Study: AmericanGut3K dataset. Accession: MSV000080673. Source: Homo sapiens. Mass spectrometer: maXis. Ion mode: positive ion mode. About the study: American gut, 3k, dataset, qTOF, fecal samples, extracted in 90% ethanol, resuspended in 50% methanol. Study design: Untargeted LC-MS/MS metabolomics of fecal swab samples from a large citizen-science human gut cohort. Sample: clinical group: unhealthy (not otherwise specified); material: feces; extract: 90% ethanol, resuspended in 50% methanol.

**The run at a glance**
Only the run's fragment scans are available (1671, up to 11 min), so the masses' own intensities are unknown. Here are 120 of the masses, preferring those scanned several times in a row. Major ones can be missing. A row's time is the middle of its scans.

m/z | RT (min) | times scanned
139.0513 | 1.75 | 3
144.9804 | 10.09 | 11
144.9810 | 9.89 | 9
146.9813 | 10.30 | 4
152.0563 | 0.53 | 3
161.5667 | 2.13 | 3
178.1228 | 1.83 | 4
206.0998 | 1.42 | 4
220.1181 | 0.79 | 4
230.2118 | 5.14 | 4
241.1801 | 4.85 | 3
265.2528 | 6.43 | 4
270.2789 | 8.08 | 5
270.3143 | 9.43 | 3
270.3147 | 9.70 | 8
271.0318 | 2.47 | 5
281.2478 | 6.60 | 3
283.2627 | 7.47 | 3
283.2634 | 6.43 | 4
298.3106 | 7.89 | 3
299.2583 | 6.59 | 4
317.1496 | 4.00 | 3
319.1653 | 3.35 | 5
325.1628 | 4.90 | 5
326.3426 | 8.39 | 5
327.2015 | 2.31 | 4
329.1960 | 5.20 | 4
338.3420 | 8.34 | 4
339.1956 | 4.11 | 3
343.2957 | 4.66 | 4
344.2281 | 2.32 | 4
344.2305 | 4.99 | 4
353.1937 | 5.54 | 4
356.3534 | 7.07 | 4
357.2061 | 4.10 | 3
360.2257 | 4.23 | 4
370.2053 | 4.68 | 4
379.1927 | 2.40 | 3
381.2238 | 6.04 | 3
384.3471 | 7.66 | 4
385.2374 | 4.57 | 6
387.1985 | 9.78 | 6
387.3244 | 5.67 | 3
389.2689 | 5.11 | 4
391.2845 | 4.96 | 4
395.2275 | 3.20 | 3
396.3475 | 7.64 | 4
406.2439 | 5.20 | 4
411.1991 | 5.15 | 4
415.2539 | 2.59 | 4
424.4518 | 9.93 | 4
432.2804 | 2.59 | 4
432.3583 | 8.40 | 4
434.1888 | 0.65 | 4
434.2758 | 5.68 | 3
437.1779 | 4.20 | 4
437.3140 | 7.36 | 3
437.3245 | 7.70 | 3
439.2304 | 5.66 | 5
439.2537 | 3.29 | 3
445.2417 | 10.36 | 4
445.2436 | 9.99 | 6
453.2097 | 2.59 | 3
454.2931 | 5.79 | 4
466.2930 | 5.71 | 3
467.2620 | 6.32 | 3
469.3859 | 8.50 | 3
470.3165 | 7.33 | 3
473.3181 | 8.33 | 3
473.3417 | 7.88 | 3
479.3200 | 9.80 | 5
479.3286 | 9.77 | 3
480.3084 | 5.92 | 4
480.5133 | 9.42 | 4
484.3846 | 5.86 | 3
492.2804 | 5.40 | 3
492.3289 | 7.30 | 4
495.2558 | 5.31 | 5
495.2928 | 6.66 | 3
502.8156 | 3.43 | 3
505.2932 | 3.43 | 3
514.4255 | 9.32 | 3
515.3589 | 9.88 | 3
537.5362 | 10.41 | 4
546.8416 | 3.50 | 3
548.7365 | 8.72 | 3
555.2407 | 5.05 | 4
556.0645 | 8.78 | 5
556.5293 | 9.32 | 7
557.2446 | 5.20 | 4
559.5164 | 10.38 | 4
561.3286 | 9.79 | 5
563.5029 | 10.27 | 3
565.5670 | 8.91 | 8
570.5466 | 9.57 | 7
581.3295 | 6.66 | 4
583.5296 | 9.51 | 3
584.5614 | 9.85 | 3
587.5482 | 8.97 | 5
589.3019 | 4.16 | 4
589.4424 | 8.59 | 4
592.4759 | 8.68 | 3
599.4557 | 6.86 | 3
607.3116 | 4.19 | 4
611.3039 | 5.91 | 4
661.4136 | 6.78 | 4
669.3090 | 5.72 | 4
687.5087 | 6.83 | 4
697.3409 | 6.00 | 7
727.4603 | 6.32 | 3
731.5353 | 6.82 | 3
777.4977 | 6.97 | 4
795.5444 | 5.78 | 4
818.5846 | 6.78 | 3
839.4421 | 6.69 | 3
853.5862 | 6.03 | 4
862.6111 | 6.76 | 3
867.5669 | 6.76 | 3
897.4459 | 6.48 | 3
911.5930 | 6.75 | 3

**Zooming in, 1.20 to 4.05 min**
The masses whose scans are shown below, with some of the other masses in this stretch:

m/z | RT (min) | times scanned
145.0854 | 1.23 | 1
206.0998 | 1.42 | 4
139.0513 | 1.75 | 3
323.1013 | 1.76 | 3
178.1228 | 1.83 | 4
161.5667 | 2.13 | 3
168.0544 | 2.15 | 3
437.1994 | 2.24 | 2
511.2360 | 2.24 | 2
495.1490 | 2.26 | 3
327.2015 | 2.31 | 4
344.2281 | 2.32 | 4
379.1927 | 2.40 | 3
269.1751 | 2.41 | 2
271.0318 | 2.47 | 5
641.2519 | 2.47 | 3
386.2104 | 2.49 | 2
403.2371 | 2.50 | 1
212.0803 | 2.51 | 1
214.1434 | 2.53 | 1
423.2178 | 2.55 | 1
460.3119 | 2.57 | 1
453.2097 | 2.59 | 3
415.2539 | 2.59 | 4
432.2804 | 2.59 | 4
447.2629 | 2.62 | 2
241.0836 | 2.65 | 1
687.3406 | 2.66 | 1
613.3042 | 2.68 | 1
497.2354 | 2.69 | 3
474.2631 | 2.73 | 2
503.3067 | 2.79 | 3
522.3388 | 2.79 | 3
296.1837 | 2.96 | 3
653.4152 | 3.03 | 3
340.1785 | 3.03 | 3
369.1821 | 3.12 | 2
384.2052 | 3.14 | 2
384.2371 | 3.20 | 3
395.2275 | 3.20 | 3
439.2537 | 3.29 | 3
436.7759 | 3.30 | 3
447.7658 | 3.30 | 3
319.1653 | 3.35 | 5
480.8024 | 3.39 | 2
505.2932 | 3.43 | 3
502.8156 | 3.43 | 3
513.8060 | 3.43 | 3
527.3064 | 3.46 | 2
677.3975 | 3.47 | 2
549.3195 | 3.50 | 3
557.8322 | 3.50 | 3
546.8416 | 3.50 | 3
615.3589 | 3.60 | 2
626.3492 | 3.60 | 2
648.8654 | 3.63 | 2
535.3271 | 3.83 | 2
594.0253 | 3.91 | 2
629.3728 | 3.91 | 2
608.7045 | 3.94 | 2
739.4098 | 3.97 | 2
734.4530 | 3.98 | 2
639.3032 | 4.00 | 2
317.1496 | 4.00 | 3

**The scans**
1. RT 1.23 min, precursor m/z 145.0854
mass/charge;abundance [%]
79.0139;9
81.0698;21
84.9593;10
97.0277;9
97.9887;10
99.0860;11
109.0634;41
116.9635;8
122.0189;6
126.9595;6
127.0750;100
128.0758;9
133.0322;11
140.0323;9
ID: Best ion formula, uncertain: C7H13O3+. This ion alone may not settle the call.
Annotated peaks: 81.0698 C6H9+ (loss of CH2O2 + H2O); 97.0277 C5H5O2+; 127.0750 C7H11O2+ (loss of H2O)

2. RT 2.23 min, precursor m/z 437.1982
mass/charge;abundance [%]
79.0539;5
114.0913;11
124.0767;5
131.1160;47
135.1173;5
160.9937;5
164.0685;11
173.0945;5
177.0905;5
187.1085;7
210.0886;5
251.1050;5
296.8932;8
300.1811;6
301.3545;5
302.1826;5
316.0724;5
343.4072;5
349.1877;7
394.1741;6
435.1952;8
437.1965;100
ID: Fragments with one fitting formula: 135.1173 C10H15+, 79.0539 C6H7+.

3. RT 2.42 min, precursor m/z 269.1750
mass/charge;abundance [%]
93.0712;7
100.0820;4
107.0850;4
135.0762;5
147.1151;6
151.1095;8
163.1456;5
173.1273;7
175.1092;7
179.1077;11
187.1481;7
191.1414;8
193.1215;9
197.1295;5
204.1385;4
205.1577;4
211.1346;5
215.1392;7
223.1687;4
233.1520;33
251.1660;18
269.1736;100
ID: The ion is C15H25O4+. This scan alone may not settle the call.

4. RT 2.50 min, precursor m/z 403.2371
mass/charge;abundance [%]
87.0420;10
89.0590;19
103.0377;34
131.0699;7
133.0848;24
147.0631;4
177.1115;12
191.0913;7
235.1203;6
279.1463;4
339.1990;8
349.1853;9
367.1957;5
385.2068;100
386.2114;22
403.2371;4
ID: Reads as magnesium adduct ion (MgC14H36N4O6Na+).

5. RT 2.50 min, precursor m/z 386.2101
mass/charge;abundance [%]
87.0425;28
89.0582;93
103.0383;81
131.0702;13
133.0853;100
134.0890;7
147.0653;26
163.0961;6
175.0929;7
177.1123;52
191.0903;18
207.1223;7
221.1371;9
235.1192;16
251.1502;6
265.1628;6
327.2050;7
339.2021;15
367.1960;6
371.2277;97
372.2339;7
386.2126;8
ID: Reads as magnesium adduct ion (MgC13H34N2O9+).

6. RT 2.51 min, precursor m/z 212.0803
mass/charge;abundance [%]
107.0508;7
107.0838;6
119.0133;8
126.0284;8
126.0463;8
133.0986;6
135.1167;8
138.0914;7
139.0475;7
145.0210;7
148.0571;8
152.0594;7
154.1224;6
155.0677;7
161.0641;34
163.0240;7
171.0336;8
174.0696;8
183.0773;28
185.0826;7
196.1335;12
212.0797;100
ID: Neutral losses: C2H4O2 to 152.0594. Fragments with one fitting formula: 138.0914 C8H12NO+.

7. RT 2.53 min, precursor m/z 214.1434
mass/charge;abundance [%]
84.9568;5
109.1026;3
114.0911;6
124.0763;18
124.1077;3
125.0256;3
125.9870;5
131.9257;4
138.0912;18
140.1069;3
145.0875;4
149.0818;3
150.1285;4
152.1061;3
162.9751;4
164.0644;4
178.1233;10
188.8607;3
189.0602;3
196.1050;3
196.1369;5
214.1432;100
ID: Ion C11H20NO3+, likely [M+H]+ of C11H19NO3; structure open.
Annotated peaks: 114.0911 C6H12NO+; 124.0763 C7H10NO+ (loss of C4H10O2); 138.0912 C8H12NO+ (loss of C3H8O2); 140.1069 C8H14NO+ (loss of C3H6O2); 145.0875 C10H11N+•; 152.1061 C9H14NO+ (loss of C2H6O2); 178.1233 C11H16NO+ (loss of 2 H2O); 214.1432 C11H20NO3+ precursor
Candidates for C11H19NO3 [M+H]+, with the chance of each: CC1(C)OC2CN3CCCC(O)C3C2O1 0.12; CC(C)(O)C1C(=O)N2C1CCOC2(C)C 0.09; CC(O)C(O)CCc1cccn1CCO (in silico) 0.04; not listed 0.75

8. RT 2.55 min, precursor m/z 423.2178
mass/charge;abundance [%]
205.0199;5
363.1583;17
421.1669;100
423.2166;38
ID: Best ion formula, uncertain: C26H32ClN2O+. This scan alone may not settle the call. Some main peaks are unassigned, so the spectrum may be mixed.

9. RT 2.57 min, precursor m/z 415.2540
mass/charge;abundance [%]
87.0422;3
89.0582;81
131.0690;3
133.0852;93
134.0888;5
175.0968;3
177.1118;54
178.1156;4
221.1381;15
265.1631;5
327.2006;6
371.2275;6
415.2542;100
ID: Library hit: Nonaethylene glycol; C18H38O10; [M+H]+; OCCOCCOCCOCCOCCOCCOCCOCCOCCO.
Annotated peaks: 131.0690 C6H11O3+; 133.0852 C6H13O3+ (*CCOCCOCCO); 175.0968 C8H15O4+; 177.1118 C8H17O4+ (*CCOCCOCCOCCO); 221.1381 C10H21O5+ (*CCOCCOCCOCCOCCO); 265.1631 C12H25O6+ (*CCOCCOCCOCCOCCOCCO); 327.2006 C14H31O8+ (*OCCOCCOCCOCCOCCOCCOCCO); 371.2275 C16H35O9+ (loss of C2H4O); 415.2542 C18H39O10+ precursor

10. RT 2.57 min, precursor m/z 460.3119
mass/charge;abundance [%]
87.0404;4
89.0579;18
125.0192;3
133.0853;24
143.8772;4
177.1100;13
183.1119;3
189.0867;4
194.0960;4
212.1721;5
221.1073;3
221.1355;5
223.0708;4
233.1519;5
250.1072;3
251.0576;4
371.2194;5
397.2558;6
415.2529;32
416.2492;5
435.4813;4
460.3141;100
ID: Best ion formula, uncertain: C20H46NO10+. This scan alone may not settle the call.

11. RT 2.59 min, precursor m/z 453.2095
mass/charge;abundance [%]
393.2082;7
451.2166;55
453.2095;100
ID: Comes out with scan 9, and together they fit one molecule, C18H38O10, as [M+H]+ there and [M+K]+ here. The ion is then C18H38KO10+.

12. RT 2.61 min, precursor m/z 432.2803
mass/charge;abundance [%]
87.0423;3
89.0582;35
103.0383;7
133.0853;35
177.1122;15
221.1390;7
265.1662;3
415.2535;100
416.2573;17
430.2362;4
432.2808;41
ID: Elutes with scan 9, and the two masses fit one molecule, C18H38O10, as [M+H]+ there and [M+NH4]+ here. [M+NH4]+ of C18H38O10, probably Nonaethylene glycol, OCCOCCOCCOCCOCCOCCOCCOCCOCCO. Class: Organooxygen compounds.
Annotated peaks: 103.0383 C4H7O3+; 133.0853 C6H13O3+ (*CCOCCOCCO); 177.1122 C8H17O4+ (*CCOCCOCCOCCO); 221.1390 C10H21O5+ (*CCOCCOCCOCCOCCO); 415.2535 C18H39O10+ (loss of NH3); 432.2808 C18H42NO10+ precursor
Candidates for C18H38O10 [M+NH4]+, with the chance of each: Nonaethylene glycol, OCCOCCOCCOCCOCCOCCOCCOCCOCCO 0.87; not listed 0.13

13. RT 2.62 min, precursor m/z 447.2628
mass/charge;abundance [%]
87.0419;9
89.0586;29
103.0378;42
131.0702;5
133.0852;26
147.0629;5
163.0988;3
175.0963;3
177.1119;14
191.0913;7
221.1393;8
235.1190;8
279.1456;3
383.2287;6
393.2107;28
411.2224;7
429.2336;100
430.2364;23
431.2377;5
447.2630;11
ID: Fragments with one fitting formula: 103.0378 C4H7O3+, 89.0586 C4H9O2+.

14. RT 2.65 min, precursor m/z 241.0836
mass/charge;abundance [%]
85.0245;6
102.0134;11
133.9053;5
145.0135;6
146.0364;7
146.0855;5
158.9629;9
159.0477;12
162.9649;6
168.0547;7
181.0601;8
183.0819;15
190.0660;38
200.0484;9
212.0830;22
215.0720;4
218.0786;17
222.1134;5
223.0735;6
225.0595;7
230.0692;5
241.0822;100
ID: Neutral losses: H2O to 223.0735. Fragments with one fitting formula: 145.0135 C5H5O5+.

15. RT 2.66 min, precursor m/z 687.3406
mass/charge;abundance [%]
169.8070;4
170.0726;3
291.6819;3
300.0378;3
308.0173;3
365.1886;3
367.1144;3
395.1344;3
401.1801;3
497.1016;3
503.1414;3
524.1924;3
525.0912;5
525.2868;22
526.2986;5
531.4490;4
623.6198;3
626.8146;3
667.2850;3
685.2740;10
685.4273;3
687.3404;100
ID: Best ion formula, uncertain: C28H56NaO17+. This scan alone may not settle the call.

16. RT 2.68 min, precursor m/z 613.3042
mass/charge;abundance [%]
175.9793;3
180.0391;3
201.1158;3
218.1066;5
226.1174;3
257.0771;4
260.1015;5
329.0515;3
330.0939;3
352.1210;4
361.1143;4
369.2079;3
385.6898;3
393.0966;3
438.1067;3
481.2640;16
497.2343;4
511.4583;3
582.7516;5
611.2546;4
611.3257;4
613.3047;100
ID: Best ion formula, uncertain: C25H50NaO15+. This ion alone may not settle the call.

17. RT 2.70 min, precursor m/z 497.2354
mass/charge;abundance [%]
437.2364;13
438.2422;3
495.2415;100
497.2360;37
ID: Best ion formula, uncertain: C20H42KO11+. This ion alone may not settle the call. Some main peaks are unassigned, so the spectrum may be mixed.

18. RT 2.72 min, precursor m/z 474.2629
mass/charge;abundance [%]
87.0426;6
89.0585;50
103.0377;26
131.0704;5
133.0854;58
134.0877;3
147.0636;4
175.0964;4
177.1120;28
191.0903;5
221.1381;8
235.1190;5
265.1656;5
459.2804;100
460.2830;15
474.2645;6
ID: Fragments with one fitting formula: 103.0377 C4H7O3+, 89.0585 C4H9O2+.

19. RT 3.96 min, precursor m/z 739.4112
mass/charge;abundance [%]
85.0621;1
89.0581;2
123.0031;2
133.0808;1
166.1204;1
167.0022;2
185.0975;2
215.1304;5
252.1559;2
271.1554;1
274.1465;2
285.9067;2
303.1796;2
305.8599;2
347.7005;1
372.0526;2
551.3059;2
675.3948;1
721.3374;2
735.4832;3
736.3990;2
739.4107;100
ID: The ion is C33H64NaO16+. This ion alone may not settle the call.

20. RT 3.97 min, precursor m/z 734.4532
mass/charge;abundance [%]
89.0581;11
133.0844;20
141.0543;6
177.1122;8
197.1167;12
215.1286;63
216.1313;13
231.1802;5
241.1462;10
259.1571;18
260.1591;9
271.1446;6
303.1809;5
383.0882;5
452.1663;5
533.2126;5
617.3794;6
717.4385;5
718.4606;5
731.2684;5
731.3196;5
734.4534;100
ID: The ion is C33H68NO16+. This scan alone may not settle the call.
Annotated peaks: 141.0543 C7H9O3+; 177.1122 C8H17O4+; 197.1167 C11H17O3+; 215.1286 C11H19O4+; 241.1462 C16H19NO+•; 259.1571 C16H21NO2+•; 303.1809 C15H27O6+; 734.4534 C33H68NO16+ precursor

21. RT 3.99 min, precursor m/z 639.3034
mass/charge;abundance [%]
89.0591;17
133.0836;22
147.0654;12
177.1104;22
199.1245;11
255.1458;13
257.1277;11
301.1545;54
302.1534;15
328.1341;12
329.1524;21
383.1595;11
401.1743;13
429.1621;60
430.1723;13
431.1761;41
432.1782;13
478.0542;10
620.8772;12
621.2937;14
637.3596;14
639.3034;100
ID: Neutral losses: H2O to 621.2937. Fragments with one fitting formula: 89.0591 C4H9O2+.

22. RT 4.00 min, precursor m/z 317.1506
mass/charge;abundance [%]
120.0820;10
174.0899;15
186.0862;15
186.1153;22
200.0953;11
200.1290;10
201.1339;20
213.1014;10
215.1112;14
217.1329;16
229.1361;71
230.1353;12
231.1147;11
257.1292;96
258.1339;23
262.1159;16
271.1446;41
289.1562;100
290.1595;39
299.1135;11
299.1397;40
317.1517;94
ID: Neutral losses: H2O to 299.1397, CO to 289.1562, CH2O2 to 271.1446, C2H4O2 to 257.1292.

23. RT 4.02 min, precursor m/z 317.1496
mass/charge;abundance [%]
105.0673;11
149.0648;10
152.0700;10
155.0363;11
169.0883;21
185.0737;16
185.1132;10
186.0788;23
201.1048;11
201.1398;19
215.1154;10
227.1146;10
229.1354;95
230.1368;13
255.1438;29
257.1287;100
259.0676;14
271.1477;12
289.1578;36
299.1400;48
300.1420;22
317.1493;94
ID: Ion C17H21N2O4+, likely [M+H]+ of C17H20N2O4; structure open.

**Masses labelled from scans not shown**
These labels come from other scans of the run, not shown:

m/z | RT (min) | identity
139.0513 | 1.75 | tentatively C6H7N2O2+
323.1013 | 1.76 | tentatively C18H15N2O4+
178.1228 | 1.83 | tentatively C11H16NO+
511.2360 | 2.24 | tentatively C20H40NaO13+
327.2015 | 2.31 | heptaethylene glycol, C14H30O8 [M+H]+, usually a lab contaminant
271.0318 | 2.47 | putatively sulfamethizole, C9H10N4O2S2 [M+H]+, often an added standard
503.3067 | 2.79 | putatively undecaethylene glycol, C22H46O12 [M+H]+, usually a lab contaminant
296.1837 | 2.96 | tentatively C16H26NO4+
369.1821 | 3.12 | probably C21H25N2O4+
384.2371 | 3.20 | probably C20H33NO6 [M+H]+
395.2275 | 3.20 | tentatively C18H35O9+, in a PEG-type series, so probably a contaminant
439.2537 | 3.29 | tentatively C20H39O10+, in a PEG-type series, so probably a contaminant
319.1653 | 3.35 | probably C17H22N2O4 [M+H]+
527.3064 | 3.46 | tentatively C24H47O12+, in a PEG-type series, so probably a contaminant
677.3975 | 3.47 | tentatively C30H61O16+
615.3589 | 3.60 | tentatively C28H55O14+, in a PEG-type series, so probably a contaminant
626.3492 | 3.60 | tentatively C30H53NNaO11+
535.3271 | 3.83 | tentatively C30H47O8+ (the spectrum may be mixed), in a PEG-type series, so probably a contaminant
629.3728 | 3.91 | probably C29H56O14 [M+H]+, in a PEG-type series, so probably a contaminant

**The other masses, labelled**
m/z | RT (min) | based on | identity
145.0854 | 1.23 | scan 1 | tentatively C7H13O3+
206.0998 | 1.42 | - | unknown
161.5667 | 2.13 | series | probably a PEG-type polymer or detergent, one of a series with steps of C2H4O
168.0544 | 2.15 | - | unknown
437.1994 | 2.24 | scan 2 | unknown
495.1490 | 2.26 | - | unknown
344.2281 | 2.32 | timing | probably [M+NH4]+ of the molecule that gives 327.2015 (heptaethylene glycol), usually a lab contaminant
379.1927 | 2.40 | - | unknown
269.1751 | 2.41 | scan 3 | probably C15H25O4+
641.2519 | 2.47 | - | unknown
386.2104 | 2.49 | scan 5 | probably a magnesium adduct ion
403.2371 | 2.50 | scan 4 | probably a magnesium adduct ion
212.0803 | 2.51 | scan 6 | unknown
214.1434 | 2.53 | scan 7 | probably C11H19NO3 [M+H]+
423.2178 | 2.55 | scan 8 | tentatively C26H32ClN2O+ (the spectrum may be mixed)
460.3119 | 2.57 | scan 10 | tentatively C20H46NO10+
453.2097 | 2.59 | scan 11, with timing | probably [M+K]+ of the molecule that gives 415.2539 (putatively Nonaethylene glycol), usually a lab contaminant
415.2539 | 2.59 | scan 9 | putatively Nonaethylene glycol, C18H38O10 [M+H]+, usually a lab contaminant
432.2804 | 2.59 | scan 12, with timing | probably [M+NH4]+ of the molecule that gives 415.2539 (putatively Nonaethylene glycol), usually a lab contaminant
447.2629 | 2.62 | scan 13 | unknown
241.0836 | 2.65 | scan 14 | unknown
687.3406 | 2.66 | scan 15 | tentatively C28H56NaO17+
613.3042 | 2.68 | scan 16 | tentatively C25H50NaO15+
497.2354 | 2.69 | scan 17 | tentatively C20H42KO11+ (the spectrum may be mixed)
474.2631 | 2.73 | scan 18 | unknown
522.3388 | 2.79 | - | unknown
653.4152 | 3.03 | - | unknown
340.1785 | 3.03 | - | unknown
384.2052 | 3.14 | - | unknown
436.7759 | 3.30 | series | probably a PEG-type polymer or detergent, one of a series with steps of C2H4O
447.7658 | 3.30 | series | probably a PEG-type polymer or detergent, one of a series with steps of C2H4O
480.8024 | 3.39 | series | probably a PEG-type polymer or detergent, one of a series with steps of C2H4O
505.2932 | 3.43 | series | probably a PEG-type polymer or detergent, one of a series with steps of C2H4O
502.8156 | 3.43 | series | probably a PEG-type polymer or detergent, one of a series with steps of C2H4O
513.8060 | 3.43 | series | probably a PEG-type polymer or detergent, one of a series with steps of C2H4O
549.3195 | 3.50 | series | probably a PEG-type polymer or detergent, one of a series with steps of C2H4O
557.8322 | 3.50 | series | probably a PEG-type polymer or detergent, one of a series with steps of C2H4O
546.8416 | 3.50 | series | probably a PEG-type polymer or detergent, one of a series with steps of C2H4O
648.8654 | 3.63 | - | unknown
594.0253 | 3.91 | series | probably a PEG-type polymer or detergent, one of a series with steps of C2H4O
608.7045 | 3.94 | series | probably a PEG-type polymer or detergent, one of a series with steps of C2H4O
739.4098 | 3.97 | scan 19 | probably C33H64NaO16+
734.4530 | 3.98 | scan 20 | probably C33H68NO16+
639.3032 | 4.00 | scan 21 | unknown
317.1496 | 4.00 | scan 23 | probably C17H20N2O4 [M+H]+

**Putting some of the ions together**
- At 2.31 min, 2 masses probably come from one molecule, heptaethylene glycol (C14H30O8), usually a lab contaminant: 327.2015 [M+H]+ and 344.2281 [M+NH4]+.
- At 2.59 min, 3 masses probably come from one molecule, putatively Nonaethylene glycol (C18H38O10), usually a lab contaminant: 415.2539 [M+H]+, 432.2804 [M+NH4]+ and 453.2097 [M+K]+.